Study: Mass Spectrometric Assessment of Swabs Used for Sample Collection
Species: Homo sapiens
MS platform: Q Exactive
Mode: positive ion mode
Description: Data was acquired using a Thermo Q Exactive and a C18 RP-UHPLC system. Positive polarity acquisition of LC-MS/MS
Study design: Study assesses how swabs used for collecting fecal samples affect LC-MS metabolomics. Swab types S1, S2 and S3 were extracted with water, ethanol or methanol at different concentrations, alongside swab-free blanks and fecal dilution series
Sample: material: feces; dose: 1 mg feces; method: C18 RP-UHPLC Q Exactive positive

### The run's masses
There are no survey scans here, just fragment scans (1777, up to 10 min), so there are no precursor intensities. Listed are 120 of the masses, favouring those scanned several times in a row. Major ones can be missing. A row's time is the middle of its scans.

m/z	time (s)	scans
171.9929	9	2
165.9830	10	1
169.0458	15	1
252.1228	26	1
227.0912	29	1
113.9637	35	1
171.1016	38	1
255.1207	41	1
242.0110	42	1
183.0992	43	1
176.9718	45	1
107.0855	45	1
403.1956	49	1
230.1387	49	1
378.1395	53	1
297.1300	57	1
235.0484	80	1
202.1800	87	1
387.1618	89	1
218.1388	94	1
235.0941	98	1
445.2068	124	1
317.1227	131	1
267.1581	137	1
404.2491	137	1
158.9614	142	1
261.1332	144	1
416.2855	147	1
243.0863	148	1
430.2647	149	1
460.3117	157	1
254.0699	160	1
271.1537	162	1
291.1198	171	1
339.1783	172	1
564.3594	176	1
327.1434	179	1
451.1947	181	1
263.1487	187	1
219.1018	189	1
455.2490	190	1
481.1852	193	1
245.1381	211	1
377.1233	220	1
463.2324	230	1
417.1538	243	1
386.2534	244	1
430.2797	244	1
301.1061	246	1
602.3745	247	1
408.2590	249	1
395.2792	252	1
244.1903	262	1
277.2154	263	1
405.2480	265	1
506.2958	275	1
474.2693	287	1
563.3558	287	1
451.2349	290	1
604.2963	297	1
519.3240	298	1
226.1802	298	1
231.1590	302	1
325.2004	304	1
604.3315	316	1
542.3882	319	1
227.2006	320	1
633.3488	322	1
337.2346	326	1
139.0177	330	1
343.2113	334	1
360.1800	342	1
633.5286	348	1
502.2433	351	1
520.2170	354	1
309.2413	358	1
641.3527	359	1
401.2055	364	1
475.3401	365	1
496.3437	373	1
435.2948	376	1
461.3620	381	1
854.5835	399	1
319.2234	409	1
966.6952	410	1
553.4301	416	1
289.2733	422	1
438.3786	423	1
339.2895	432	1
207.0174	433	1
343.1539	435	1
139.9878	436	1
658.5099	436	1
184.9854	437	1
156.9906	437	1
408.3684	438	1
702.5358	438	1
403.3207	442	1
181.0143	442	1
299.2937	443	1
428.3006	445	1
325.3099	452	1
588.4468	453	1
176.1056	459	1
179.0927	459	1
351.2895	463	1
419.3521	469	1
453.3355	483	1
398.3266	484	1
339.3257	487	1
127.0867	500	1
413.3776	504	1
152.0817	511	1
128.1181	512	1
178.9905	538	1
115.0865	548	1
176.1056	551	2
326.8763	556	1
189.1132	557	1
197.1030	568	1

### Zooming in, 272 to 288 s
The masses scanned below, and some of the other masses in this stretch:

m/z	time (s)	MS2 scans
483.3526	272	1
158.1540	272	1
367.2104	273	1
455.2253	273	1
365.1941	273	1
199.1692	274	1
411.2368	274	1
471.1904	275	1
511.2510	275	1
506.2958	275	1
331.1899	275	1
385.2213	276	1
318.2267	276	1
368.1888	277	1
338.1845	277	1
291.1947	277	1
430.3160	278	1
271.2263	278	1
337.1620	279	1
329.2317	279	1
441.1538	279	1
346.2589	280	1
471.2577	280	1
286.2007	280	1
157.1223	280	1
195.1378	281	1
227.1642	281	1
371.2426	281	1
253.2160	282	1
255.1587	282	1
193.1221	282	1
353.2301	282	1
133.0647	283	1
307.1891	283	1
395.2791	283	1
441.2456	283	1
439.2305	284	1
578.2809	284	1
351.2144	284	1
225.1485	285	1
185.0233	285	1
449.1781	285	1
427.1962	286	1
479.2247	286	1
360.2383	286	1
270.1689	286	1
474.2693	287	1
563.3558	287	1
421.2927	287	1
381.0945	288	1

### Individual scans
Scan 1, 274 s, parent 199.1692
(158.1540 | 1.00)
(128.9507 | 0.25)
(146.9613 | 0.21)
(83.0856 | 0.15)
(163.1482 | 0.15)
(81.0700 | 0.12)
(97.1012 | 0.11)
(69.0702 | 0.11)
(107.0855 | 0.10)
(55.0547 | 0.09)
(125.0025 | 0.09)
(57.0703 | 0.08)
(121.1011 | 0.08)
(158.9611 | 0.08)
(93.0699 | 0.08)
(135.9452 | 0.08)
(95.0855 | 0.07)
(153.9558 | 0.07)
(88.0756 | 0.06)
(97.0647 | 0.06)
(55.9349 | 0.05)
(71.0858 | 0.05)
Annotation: Losses from the precursor: 2 H2O to 163.1482. Fragment formulas: 163.1482 C12H19+, 107.0855 C8H11+, 97.1012 C7H13+, 83.0856 C6H11+, 81.0700 C6H9+, 69.0702 C5H9+. Ion formula C12H23O2+; adduct and structure open. Some main peaks are unassigned, so the spectrum may be mixed.

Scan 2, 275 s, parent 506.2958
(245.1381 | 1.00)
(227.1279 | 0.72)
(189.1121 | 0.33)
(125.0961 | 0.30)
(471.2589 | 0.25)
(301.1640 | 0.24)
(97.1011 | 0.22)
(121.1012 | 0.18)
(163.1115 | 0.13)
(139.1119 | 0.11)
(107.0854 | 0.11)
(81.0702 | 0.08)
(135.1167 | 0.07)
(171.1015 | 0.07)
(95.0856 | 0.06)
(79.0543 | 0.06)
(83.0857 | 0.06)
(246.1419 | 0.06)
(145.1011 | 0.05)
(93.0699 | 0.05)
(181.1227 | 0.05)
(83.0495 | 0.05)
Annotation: Losses from the precursor: H2O + NH3 to 471.2589. Best ion formula, uncertain: C24H44NO10+.

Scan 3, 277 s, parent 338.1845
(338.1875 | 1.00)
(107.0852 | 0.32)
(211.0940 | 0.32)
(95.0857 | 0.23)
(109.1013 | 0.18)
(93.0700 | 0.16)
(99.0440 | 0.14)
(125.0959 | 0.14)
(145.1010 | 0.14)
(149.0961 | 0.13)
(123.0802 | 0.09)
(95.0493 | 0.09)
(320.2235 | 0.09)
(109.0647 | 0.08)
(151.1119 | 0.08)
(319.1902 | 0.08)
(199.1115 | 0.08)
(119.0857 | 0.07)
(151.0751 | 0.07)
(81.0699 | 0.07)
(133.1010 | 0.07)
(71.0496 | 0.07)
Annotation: Small ions: 145.1010 C11H13+, 109.1013 C8H13+, 107.0852 C8H11+, 95.0857 C7H11+, 93.0700 C7H9+. Formula: undetermined. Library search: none.

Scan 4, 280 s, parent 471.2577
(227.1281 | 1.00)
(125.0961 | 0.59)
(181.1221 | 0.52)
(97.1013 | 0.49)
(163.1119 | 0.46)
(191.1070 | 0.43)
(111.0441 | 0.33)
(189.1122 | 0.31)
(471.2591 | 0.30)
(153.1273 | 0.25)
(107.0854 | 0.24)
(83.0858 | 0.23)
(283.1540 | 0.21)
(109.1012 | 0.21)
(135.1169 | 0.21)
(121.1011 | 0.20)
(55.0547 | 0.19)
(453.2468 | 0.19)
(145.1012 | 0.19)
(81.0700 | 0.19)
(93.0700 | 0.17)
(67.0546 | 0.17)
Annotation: Losses from the precursor: H2O to 453.2468. Assigned product ions: 227.1281 C12H19O4+, 181.1221 C11H17O2+, 125.0961 C8H13O+, 97.1013 C7H13+. C24H39O9+; most likely C24H38O9 as [M+H]+. No structure assigned.

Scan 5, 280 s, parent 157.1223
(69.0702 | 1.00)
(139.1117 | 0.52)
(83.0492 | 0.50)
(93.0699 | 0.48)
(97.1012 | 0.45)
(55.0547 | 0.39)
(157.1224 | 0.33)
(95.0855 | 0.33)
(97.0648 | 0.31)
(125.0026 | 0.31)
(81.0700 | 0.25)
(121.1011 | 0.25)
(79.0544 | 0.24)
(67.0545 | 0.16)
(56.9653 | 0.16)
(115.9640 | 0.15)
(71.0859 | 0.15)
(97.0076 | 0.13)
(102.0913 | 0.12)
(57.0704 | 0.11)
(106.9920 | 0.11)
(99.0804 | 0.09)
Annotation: Losses from the precursor: H2O to 139.1117, 2 H2O to 121.1011, C2H4O2 to 97.1012. Assigned product ions: 139.1117 C9H15O+, 97.1012 C7H13+, 93.0699 C7H9+, 83.0492 C5H7O+, 69.0702 C5H9+, 55.0547 C4H7+. C9H17O2+; most likely C9H16O2 as [M+H]+. No structure assigned.
Chance of each structure for C9H16O2 [M+H]+: 10% Delta-nonalactone, CCCCC1CCCC(=O)O1 | 90% other

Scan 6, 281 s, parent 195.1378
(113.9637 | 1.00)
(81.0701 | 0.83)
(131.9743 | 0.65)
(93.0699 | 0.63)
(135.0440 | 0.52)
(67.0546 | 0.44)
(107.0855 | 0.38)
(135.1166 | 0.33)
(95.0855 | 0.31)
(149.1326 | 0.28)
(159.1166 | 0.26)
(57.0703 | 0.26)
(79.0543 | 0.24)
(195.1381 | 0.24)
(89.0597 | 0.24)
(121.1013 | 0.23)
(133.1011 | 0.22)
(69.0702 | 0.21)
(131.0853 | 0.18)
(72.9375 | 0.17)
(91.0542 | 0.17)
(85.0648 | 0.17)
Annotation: Losses from the precursor: 2 H2O to 159.1166, CH2O2 to 149.1326, C2H4O2 to 135.1166. Ion formula C12H19O2+; adduct and structure open.

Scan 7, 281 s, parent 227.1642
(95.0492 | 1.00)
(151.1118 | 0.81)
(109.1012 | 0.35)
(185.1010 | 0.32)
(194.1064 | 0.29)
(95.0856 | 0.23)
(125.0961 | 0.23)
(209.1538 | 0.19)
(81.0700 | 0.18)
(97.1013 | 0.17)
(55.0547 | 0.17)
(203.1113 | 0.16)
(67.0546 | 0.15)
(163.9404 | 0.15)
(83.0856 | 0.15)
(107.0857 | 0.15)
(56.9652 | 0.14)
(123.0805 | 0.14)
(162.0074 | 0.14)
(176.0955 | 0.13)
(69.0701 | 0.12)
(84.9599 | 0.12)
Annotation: Losses from the precursor: H2O to 209.1538. C13H23O3+; most likely C13H22O3 as [M+H]+. No structure assigned.

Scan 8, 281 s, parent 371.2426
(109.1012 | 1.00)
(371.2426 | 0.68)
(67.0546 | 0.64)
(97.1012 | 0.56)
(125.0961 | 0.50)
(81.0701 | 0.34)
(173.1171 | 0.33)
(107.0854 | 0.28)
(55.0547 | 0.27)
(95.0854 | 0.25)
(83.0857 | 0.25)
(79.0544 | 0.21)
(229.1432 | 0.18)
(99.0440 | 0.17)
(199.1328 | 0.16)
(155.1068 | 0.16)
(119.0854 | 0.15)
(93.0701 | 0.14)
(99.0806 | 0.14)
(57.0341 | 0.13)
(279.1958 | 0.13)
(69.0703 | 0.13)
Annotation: C20H35O6+; most likely C20H34O6 as [M+H]+. No structure assigned. This scan alone may not settle the call.

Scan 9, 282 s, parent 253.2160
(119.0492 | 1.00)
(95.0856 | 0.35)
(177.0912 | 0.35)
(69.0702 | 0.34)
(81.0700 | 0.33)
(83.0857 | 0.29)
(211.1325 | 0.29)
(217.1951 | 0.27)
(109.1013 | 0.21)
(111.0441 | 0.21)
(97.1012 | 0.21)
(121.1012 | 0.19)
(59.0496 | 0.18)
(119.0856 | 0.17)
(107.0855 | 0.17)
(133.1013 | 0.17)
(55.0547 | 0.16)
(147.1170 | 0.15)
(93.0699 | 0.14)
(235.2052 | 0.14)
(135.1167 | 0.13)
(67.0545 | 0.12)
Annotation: Losses from the precursor: H2O to 235.2052, 2 H2O to 217.1951. Assigned product ions: 217.1951 C16H25+, 109.1013 C8H13+, 95.0856 C7H11+, 83.0857 C6H11+, 81.0700 C6H9+, 69.0702 C5H9+. Ion formula C16H29O2+; adduct and structure open. Class: Fatty Acyls.

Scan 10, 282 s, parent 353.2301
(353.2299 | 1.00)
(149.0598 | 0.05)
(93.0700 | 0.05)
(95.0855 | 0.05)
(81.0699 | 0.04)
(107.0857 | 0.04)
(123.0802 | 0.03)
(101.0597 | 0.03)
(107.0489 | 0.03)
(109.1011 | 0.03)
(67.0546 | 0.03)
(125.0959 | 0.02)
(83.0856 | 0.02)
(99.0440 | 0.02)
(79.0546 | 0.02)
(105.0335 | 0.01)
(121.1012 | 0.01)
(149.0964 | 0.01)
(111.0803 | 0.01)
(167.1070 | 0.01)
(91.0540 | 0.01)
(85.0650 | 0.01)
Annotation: Best ion formula, uncertain: C20H33O5+. The call may need more than this one scan.

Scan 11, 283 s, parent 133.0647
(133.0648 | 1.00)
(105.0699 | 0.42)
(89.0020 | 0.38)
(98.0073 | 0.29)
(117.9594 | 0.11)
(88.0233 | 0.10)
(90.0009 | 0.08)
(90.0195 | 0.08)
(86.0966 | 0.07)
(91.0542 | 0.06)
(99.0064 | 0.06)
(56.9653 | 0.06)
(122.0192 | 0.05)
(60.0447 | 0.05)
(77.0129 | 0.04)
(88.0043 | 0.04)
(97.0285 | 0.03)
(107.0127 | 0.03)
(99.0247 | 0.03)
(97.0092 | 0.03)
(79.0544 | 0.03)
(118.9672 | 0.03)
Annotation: Losses from the precursor: CO to 105.0699, C2H2O to 91.0542. Small ions: 105.0699 C8H9+, 91.0542 C7H7+, 86.0966 C5H12N+, 79.0544 C6H7+. Often a marker: 86.0966 (leucine or isoleucine immonium); isomers are possible. Formula: undetermined. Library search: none.

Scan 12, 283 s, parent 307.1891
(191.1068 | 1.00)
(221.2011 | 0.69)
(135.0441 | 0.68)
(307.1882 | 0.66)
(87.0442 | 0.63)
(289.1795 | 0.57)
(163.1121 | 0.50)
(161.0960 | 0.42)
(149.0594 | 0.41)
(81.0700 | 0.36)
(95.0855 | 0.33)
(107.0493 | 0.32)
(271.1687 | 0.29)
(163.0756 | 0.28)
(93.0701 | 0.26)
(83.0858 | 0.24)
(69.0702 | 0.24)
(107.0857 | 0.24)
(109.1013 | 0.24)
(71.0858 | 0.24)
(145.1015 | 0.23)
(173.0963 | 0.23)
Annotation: Losses from the precursor: H2O to 289.1795, 2 H2O to 271.1687. Small ions: 163.1121 C11H15O+, 107.0493 C7H7O+, 95.0855 C7H11+, 87.0442 C4H7O2+, 81.0700 C6H9+. Formula: undetermined. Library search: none.

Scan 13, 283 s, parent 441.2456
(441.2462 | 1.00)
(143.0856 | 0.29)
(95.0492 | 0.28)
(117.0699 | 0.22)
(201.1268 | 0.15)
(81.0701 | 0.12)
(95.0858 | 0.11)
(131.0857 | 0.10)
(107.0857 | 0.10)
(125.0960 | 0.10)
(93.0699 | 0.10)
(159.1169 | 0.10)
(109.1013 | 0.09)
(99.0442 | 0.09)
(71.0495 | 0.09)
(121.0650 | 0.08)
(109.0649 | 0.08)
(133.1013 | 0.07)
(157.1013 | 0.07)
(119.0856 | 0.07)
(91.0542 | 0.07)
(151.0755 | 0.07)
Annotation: Best ion formula, uncertain: C21H38NaO8+. Another ion of the same compound would help confirm this.

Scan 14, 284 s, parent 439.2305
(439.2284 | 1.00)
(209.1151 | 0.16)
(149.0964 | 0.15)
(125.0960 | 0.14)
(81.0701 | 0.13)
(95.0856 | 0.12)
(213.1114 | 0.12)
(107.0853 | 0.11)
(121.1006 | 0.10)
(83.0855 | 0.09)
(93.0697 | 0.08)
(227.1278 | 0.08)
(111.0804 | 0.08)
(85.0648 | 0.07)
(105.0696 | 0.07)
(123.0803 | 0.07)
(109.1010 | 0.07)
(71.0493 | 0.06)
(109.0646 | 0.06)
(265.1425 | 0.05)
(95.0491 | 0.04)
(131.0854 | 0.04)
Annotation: Small ions: 149.0964 C10H13O+, 121.1006 C9H13+, 107.0853 C8H11+, 95.0856 C7H11+, 81.0701 C6H9+. Candidate ion formulas, none certain: C21H36NaO8+ 0.18. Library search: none.

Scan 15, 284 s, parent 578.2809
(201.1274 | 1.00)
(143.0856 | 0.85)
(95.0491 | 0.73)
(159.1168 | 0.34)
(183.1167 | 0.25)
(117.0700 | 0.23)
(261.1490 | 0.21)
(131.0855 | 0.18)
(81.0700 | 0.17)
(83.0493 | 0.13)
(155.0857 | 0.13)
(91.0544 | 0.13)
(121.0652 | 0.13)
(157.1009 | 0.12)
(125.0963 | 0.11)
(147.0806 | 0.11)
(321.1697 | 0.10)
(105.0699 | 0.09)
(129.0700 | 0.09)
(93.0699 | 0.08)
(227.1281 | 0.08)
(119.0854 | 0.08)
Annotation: C26H44NO13+; most likely C26H40O13 as [M+NH4]+. No structure assigned.

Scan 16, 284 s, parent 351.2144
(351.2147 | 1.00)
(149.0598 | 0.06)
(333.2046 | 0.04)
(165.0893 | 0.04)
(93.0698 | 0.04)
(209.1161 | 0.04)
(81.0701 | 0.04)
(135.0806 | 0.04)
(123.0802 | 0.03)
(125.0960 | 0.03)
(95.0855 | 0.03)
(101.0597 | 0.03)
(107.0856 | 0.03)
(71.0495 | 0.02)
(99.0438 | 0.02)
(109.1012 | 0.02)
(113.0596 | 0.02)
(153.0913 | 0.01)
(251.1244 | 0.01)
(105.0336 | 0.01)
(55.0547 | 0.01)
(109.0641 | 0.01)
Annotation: Losses from the precursor: H2O to 333.2046. Small ions: 135.0806 C9H11O+, 107.0856 C8H11+, 95.0855 C7H11+, 93.0698 C7H9+, 81.0701 C6H9+. Formula: undetermined. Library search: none.

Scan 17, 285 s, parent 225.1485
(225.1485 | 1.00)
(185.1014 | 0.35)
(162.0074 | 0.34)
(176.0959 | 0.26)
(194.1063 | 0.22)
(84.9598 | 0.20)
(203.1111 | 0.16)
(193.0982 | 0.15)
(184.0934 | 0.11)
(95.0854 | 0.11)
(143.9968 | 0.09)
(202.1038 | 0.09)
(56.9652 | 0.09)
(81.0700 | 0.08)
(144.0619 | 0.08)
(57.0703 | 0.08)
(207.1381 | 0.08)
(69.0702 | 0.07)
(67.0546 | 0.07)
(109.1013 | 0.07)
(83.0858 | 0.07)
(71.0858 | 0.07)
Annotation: Losses from the precursor: H2O to 207.1381. Best ion formula, uncertain: C13H21O3+. Some main peaks are unassigned, so the spectrum may be mixed.

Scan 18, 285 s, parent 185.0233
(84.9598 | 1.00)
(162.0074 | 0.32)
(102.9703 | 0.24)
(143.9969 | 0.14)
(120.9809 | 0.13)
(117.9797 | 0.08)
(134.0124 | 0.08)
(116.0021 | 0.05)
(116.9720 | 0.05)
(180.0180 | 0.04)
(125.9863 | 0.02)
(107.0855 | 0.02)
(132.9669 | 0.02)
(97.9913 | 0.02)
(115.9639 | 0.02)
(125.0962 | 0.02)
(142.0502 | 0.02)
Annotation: Probably not a sample metabolite as such: calcium adduct ion, CaC5H9N2O3+.

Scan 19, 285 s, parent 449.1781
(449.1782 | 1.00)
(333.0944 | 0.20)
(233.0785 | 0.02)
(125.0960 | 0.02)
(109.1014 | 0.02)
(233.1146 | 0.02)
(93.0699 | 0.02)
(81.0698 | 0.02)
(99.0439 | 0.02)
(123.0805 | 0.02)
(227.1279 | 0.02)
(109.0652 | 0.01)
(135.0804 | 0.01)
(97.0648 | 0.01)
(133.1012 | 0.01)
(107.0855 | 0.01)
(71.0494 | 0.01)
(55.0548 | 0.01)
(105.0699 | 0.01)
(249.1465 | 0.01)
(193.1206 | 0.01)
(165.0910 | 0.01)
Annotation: Assigned ions: 333.0944 C15H18NaO7+, 233.0785 C11H14NaO4+, 125.0960 C8H13O+, 109.1014 C8H13+. Best ion formula, uncertain: C21H30NaO9+.

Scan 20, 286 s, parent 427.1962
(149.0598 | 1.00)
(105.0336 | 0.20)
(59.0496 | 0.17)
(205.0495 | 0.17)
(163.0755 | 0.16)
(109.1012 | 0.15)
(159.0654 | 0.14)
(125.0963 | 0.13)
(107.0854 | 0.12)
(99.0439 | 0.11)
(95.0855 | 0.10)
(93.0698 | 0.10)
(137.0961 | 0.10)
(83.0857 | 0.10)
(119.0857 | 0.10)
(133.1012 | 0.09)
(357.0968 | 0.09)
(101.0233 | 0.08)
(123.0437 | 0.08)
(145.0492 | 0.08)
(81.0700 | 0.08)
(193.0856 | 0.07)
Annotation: Best ion formula, uncertain: C21H31O9+. Another ion of the same compound would help confirm this.

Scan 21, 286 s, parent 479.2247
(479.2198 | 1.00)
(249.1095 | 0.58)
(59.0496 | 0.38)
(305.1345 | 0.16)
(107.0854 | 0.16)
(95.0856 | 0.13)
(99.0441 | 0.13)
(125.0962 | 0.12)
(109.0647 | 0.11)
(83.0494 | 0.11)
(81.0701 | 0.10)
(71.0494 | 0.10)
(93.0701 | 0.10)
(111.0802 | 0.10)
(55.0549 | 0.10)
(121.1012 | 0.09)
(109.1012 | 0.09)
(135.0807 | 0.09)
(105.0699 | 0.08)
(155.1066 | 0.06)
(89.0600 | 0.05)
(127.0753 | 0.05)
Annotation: Small ions: 125.0962 C8H13O+, 107.0854 C8H11+, 95.0856 C7H11+, 83.0494 C5H7O+, 59.0496 C3H7O+. Candidate ion formulas, none certain: C20H35N2O11+ 0.15. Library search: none.

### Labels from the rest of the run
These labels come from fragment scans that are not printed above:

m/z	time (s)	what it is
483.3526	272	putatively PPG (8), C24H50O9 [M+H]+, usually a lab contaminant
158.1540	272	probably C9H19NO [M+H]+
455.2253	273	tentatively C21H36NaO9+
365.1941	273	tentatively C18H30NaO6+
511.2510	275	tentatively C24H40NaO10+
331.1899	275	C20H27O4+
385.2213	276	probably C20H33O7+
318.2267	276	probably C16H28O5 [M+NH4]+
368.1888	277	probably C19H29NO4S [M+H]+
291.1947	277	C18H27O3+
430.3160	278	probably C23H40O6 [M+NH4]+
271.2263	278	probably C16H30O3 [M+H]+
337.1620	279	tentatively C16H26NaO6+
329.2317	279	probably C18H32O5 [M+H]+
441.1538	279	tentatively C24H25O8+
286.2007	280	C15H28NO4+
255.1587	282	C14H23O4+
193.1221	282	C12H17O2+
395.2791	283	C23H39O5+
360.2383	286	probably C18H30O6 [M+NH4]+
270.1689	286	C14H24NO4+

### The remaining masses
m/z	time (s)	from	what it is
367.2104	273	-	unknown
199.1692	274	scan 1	probably C12H23O2+ (the spectrum may be mixed)
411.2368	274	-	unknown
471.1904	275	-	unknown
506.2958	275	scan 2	tentatively C24H44NO10+
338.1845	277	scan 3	unknown
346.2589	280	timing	probably [M+NH4]+ of the molecule that gives 329.2317 (C18H32O5)
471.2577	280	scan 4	probably C24H38O9 [M+H]+
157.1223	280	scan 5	probably C9H16O2 [M+H]+
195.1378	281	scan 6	C12H19O2+
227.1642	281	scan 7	probably C13H22O3 [M+H]+
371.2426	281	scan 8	probably C20H34O6 [M+H]+
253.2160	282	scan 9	C16H29O2+
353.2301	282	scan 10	tentatively C20H33O5+
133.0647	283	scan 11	unknown
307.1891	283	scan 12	unknown
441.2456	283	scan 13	tentatively C21H38NaO8+
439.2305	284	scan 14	unknown
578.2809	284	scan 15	probably C26H40O13 [M+NH4]+
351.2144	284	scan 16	unknown
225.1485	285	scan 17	tentatively C13H21O3+ (the spectrum may be mixed)
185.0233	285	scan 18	probably a calcium adduct ion
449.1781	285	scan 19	tentatively C21H30NaO9+
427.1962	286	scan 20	tentatively C21H31O9+
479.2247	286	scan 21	unknown
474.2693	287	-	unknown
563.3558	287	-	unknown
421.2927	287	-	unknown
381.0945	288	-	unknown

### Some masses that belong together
- At 279 s, 2 masses probably come from one molecule, C18H32O5: 329.2317 [M+H]+ and 346.2589 [M+NH4]+.